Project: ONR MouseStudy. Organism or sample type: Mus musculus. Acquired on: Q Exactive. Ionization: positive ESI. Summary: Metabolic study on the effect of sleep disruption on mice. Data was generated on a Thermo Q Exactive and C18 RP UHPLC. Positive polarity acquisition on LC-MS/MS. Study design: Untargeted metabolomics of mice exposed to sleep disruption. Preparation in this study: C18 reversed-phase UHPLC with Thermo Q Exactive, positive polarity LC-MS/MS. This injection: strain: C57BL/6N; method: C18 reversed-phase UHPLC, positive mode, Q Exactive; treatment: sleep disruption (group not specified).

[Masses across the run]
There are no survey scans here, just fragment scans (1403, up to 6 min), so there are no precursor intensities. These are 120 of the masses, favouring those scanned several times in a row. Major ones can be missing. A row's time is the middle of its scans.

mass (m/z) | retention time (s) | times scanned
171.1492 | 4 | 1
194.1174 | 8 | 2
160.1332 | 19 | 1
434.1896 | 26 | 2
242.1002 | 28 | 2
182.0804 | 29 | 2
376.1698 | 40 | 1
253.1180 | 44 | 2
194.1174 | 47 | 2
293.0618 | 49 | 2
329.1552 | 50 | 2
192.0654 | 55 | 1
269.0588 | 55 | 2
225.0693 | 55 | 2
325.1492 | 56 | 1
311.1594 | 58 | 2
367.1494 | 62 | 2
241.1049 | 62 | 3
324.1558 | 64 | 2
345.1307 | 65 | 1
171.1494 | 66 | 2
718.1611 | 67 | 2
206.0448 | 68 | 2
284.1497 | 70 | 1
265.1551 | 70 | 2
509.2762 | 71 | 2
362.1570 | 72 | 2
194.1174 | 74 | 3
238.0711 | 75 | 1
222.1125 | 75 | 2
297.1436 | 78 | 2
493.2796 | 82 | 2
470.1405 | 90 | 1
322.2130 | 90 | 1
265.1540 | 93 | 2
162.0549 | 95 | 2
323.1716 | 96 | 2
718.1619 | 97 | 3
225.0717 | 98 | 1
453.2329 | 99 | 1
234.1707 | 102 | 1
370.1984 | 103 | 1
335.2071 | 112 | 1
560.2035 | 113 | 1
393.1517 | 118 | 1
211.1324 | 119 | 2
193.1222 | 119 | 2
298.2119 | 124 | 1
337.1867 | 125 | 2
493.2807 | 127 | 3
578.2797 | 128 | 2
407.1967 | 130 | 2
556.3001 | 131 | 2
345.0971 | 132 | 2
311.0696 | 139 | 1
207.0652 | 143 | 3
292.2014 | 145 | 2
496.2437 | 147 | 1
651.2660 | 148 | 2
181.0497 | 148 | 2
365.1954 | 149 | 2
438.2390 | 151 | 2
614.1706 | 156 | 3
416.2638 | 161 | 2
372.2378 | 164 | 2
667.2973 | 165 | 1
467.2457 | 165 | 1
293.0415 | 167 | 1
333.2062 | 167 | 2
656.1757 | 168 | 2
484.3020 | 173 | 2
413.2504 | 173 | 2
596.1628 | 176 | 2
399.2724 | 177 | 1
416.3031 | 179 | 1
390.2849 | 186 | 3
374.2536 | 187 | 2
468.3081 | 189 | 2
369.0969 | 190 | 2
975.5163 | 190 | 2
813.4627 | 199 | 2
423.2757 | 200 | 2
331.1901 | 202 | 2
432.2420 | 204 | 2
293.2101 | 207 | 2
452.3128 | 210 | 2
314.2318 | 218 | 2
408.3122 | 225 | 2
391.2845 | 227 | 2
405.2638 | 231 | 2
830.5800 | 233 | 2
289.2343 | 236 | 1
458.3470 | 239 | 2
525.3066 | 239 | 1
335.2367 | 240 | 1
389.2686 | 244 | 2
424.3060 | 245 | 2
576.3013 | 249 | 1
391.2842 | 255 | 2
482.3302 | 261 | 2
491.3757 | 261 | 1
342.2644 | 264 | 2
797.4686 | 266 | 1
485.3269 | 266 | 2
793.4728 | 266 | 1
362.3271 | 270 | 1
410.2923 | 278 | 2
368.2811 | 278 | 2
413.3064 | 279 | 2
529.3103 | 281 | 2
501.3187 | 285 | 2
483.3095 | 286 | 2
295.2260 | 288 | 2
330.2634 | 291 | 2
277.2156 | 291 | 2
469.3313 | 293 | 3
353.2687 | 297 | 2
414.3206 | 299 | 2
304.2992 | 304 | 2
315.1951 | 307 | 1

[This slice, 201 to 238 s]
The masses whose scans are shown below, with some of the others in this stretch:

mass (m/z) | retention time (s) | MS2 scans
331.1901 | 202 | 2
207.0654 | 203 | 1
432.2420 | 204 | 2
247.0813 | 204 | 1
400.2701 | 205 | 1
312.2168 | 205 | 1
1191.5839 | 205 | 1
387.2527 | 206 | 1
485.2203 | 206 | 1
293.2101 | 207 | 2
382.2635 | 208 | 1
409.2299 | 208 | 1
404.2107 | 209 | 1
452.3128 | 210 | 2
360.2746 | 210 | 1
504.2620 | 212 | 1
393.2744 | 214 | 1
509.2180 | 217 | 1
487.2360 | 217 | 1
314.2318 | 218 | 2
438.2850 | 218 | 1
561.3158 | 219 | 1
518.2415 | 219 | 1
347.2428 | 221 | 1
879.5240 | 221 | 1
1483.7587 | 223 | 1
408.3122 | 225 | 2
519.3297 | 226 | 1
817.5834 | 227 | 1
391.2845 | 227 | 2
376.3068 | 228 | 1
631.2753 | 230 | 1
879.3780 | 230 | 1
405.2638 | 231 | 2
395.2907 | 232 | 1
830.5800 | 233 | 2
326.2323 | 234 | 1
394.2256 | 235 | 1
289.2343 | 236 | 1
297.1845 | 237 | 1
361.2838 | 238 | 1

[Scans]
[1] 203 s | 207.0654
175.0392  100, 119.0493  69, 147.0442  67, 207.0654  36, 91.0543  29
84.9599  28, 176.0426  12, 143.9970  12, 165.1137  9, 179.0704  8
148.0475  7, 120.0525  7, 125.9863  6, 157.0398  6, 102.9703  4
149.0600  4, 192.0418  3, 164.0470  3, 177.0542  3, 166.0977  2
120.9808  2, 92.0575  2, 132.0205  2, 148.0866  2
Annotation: Ion formula C11H11O4+; adduct and structure open. Likely class: Cinnamic acids and derivatives. Possibly formed in the source.

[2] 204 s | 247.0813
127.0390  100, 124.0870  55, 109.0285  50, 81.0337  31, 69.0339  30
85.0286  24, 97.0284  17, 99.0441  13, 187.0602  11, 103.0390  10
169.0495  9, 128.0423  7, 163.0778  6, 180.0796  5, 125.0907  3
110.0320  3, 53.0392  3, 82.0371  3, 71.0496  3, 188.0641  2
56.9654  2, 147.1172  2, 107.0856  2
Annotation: Ion formula C10H15O7+; adduct and structure open.

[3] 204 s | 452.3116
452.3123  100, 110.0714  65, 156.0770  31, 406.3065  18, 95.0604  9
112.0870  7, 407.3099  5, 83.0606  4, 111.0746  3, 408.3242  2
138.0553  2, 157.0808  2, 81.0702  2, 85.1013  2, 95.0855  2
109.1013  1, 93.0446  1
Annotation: Likely formula C24H41N3O5 ([M+H]+, ion C24H42N3O5+). Likely class: Carboxylic acids and derivatives.
Candidates for C24H41N3O5 [M+H]+, with the chance of each:
- O=C(O)CCCCCCCCCCCCCCCCC(=O)NC(Cc1cnc[nH]1)C(=O)O (in silico) 0.09
- O=C(CCCCCCCC1OC1CCCCCCCCO)NC(Cc1cnc[nH]1)C(=O)O (in silico) 0.05
- not listed 0.86

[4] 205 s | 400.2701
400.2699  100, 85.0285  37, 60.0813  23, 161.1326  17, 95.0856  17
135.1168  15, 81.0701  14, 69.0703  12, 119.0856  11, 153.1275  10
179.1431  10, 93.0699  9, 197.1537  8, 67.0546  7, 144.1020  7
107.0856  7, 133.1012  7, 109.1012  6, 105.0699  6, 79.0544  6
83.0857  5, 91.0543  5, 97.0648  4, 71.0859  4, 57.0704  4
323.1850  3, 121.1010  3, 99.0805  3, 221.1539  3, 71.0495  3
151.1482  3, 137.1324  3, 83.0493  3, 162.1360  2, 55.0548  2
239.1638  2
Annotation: [M+H]+ of CAR 14:2;O2, C21H37NO6 (rule-based lipid annotation).

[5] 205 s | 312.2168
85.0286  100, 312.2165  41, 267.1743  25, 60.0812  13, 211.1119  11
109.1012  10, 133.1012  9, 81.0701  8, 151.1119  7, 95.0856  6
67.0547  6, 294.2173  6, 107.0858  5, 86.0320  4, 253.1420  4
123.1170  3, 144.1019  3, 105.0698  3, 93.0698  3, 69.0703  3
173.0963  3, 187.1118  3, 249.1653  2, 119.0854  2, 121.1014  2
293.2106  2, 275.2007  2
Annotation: Level 3: CAR 10:2 | C17H29NO4 | [M+H]+.

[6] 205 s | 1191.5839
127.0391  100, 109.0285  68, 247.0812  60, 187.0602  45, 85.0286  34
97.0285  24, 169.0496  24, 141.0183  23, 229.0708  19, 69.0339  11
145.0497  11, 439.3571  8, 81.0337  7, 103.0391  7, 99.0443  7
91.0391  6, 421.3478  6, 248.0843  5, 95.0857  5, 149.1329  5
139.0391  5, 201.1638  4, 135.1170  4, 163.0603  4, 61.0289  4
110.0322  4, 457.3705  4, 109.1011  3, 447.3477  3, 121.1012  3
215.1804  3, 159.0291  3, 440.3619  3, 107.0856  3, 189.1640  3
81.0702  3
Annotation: Ion formula C57H91O26+; adduct and structure open. Likely class: Organooxygen compounds.

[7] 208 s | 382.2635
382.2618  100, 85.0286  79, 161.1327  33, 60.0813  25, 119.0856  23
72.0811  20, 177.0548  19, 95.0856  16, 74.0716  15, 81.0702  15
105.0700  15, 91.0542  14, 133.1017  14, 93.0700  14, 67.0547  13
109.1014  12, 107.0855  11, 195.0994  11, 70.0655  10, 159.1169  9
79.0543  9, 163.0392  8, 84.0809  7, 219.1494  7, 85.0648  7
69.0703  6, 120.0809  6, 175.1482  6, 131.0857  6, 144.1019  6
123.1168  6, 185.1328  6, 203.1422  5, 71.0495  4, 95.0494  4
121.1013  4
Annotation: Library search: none. No formula scored well. Fragments with one fitting formula: 161.1327 C12H17+, 119.0856 C9H11+, 85.0286 C4H5O2+, 72.0811 C4H10N+, 60.0813 C3H10N+. Often a marker: 85.0286 (the acylcarnitine marker); isomers are possible.

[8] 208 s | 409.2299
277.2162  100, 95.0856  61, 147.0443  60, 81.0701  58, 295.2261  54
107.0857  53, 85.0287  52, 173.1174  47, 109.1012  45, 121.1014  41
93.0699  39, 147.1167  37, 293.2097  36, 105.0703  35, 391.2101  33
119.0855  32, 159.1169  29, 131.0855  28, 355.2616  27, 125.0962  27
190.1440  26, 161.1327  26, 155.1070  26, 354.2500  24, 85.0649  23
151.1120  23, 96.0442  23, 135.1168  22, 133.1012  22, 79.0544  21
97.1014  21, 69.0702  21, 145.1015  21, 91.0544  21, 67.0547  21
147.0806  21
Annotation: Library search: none. No formula scored well. Fragments with one fitting formula: 109.1012 C8H13+, 107.0857 C8H11+, 95.0856 C7H11+, 85.0287 C4H5O2+, 81.0701 C6H9+.

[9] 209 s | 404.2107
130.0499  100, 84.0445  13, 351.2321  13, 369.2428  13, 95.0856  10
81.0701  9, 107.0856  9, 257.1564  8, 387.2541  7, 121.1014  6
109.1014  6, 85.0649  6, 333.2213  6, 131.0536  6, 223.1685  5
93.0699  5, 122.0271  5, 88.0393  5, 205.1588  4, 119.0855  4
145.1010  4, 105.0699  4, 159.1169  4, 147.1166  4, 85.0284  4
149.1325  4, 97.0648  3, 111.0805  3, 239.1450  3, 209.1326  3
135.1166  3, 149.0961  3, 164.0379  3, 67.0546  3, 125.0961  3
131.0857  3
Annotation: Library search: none. No formula scored well. Fragments with one fitting formula: 130.0499 C5H8NO3+, 107.0856 C8H11+, 95.0856 C7H11+, 84.0445 C4H6NO+, 81.0701 C6H9+.

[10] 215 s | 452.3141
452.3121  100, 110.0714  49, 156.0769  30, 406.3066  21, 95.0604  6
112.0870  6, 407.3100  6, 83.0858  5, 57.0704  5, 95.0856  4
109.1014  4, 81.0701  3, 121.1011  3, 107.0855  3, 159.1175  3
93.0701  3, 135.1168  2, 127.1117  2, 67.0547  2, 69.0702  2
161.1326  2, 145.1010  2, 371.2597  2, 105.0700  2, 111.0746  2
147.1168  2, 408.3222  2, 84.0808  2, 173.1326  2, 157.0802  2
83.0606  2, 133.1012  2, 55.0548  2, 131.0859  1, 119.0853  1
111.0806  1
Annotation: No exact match. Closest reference: His-CA, CC(CCC(=O)NC(Cc1c[nH]cn1)C(=O)O)C1CCC2C3C(O)CC4CC(O)CCC4(C)C3CC(O)C12C ([M+H-H2O]+ 528.3432), shifted by -76.0313 (-C6H4). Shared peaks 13, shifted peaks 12. Ion formula C24H42N3O5+. Treat the relationship as a lead only.

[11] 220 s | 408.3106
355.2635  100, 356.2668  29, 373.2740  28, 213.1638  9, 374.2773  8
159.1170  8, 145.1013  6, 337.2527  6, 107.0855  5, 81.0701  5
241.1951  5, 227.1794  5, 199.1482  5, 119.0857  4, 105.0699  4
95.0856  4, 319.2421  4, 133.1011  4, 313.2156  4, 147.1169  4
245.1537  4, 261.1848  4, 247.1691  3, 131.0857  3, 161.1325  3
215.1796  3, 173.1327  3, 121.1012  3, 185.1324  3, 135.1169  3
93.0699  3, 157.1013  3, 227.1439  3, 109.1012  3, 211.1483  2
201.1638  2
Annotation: [M+NH4]+ of C24H38O4; a weak lead is 7alpha-hydroxy-3-oxo-5beta-cholan-24-oate, CC(CCC(=O)O)C1CCC2C3C(O)CC4CC(=O)CCC4(C)C3CCC12C or something close to it. Likely class: Steroids and steroid derivatives.

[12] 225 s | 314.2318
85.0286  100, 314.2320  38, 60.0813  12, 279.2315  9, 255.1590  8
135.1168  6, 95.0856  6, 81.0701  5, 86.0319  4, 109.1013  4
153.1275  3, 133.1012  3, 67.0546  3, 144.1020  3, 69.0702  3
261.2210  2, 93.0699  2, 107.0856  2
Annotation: acylcarnitine; CAR 10:1; C17H31NO4; [M+H]+.

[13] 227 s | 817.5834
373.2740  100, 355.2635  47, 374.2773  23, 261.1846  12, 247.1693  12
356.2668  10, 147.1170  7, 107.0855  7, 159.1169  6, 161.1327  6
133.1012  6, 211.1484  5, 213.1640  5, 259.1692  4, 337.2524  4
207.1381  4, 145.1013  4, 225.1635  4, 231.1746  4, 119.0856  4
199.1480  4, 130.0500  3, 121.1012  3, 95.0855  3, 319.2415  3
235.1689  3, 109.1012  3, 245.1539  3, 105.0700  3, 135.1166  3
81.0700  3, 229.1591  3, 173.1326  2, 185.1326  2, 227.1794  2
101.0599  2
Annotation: Ion formula C48H81O10+; adduct and structure open. Likely class: Steroids and steroid derivatives.

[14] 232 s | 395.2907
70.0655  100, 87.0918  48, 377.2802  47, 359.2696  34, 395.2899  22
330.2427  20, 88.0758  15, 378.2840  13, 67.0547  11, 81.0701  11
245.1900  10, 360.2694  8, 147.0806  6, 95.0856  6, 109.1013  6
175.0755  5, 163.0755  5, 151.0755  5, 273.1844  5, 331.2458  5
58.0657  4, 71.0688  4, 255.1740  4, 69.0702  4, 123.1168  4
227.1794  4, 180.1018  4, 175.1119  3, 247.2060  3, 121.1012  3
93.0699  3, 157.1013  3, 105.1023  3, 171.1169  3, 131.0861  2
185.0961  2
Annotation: Likely formula C22H38N2O4 ([M+H]+, ion C22H39N2O4+).

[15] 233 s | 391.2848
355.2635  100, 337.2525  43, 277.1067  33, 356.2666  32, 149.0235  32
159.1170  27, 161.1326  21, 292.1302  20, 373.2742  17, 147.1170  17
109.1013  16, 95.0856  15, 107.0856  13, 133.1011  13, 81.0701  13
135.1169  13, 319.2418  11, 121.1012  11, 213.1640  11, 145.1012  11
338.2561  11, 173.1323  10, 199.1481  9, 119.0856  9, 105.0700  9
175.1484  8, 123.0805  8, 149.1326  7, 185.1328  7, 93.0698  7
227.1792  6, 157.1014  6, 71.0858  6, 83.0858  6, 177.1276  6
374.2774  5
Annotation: This mass peaks at the same time as that of scan 11, and together they fit one molecule, C24H38O4, as [M+NH4]+ there and [M+H]+ here. That would make the ion C24H39O4+.
Candidates for C24H38O4 [M+H]+, with the chance of each:
- 3beta,7beta-Dihydroxychol-5-en-24-oic Acid, CC(CCC(=O)O)C1CCC2C3C(O)C=C4CC(O)CCC4(C)C3CCC12C 0.18
- 3beta,6beta-Dihydroxychol-4-en-24-oic Acid, CC(CCC(=O)O)C1CCC2C3CC(O)C4=CC(O)CCC4(C)C3CCC12C 0.17
- 3beta-Hydroxy-11-oxo-5beta-cholan-24-oic Acid, CC(CCC(=O)O)C1CCC2C3CCC4CC(O)CCC4(C)C3C(=O)CC12C 0.05
- 1alpha-Hydroxy-3-oxo-5beta-cholan-24-oic Acid, CC(CCC(=O)O)C1CCC2C3CCC4CC(=O)CC(O)C4(C)C3CCC12C 0.05
- not listed 0.55

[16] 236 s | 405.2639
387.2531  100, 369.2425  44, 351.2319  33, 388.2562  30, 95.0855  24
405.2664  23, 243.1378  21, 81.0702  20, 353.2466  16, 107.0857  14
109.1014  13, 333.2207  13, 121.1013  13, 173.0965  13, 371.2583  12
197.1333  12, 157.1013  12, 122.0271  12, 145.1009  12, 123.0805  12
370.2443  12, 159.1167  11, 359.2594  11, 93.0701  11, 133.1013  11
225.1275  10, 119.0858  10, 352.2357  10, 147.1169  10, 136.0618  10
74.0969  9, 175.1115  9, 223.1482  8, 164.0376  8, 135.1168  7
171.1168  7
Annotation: Ion formula C24H37O5+; adduct and structure open. Likely class: Steroids and steroid derivatives.

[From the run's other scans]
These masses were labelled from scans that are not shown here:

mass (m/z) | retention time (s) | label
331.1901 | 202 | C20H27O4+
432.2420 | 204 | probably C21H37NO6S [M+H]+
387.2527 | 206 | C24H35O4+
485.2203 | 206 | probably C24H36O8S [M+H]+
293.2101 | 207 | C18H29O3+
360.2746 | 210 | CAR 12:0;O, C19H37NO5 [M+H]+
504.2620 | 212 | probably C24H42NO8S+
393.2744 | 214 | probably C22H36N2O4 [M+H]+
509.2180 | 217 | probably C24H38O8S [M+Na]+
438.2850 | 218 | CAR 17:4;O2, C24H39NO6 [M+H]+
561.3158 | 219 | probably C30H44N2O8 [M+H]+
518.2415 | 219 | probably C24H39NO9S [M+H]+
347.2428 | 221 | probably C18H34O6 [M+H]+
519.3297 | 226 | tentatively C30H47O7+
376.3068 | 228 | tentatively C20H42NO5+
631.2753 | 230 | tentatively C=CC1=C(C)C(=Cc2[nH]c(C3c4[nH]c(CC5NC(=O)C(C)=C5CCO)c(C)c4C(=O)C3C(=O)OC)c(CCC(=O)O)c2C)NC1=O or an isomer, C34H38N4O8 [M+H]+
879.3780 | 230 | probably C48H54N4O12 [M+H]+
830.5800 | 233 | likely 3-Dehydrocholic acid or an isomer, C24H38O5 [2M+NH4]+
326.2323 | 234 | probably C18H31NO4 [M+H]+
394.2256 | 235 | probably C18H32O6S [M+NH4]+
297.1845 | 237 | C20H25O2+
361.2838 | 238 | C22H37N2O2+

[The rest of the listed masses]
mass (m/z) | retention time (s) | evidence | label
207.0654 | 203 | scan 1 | C11H11O4+
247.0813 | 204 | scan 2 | C10H15O7+
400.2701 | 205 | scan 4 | CAR 14:2;O2, C21H37NO6 [M+H]+
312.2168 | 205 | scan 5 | CAR 10:2, C17H29NO4 [M+H]+
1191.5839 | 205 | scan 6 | C57H91O26+
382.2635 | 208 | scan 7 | unknown
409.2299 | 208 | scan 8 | unknown
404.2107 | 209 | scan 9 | unknown
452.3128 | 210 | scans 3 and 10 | probably C24H41N3O5 [M+H]+
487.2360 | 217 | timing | probably [M+H]+ of the molecule that gives 509.2180 (C24H38O8S)
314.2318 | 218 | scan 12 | CAR 10:1, C17H31NO4 [M+H]+
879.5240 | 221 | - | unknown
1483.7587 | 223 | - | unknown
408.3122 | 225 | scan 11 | tentatively 7alpha-hydroxy-3-oxo-5beta-cholan-24-oate or an isomer, C24H38O4 [M+NH4]+
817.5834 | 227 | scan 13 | C48H81O10+
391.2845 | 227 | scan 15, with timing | probably [M+H]+ of the molecule that gives 408.3122 (tentatively 7alpha-hydroxy-3-oxo-5beta-cholan-24-oate or an isomer)
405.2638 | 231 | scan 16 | C24H37O5+
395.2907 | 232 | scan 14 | probably C22H38N2O4 [M+H]+
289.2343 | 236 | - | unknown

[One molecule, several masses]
- At 217 s, 2 masses probably come from one molecule, C24H38O8S: 509.2180 [M+Na]+ and 487.2360 [M+H]+.
- At 225 s, 2 masses probably come from one molecule, tentatively 7alpha-hydroxy-3-oxo-5beta-cholan-24-oate or an isomer (C24H38O4): 408.3122 [M+NH4]+ and 391.2845 [M+H]+.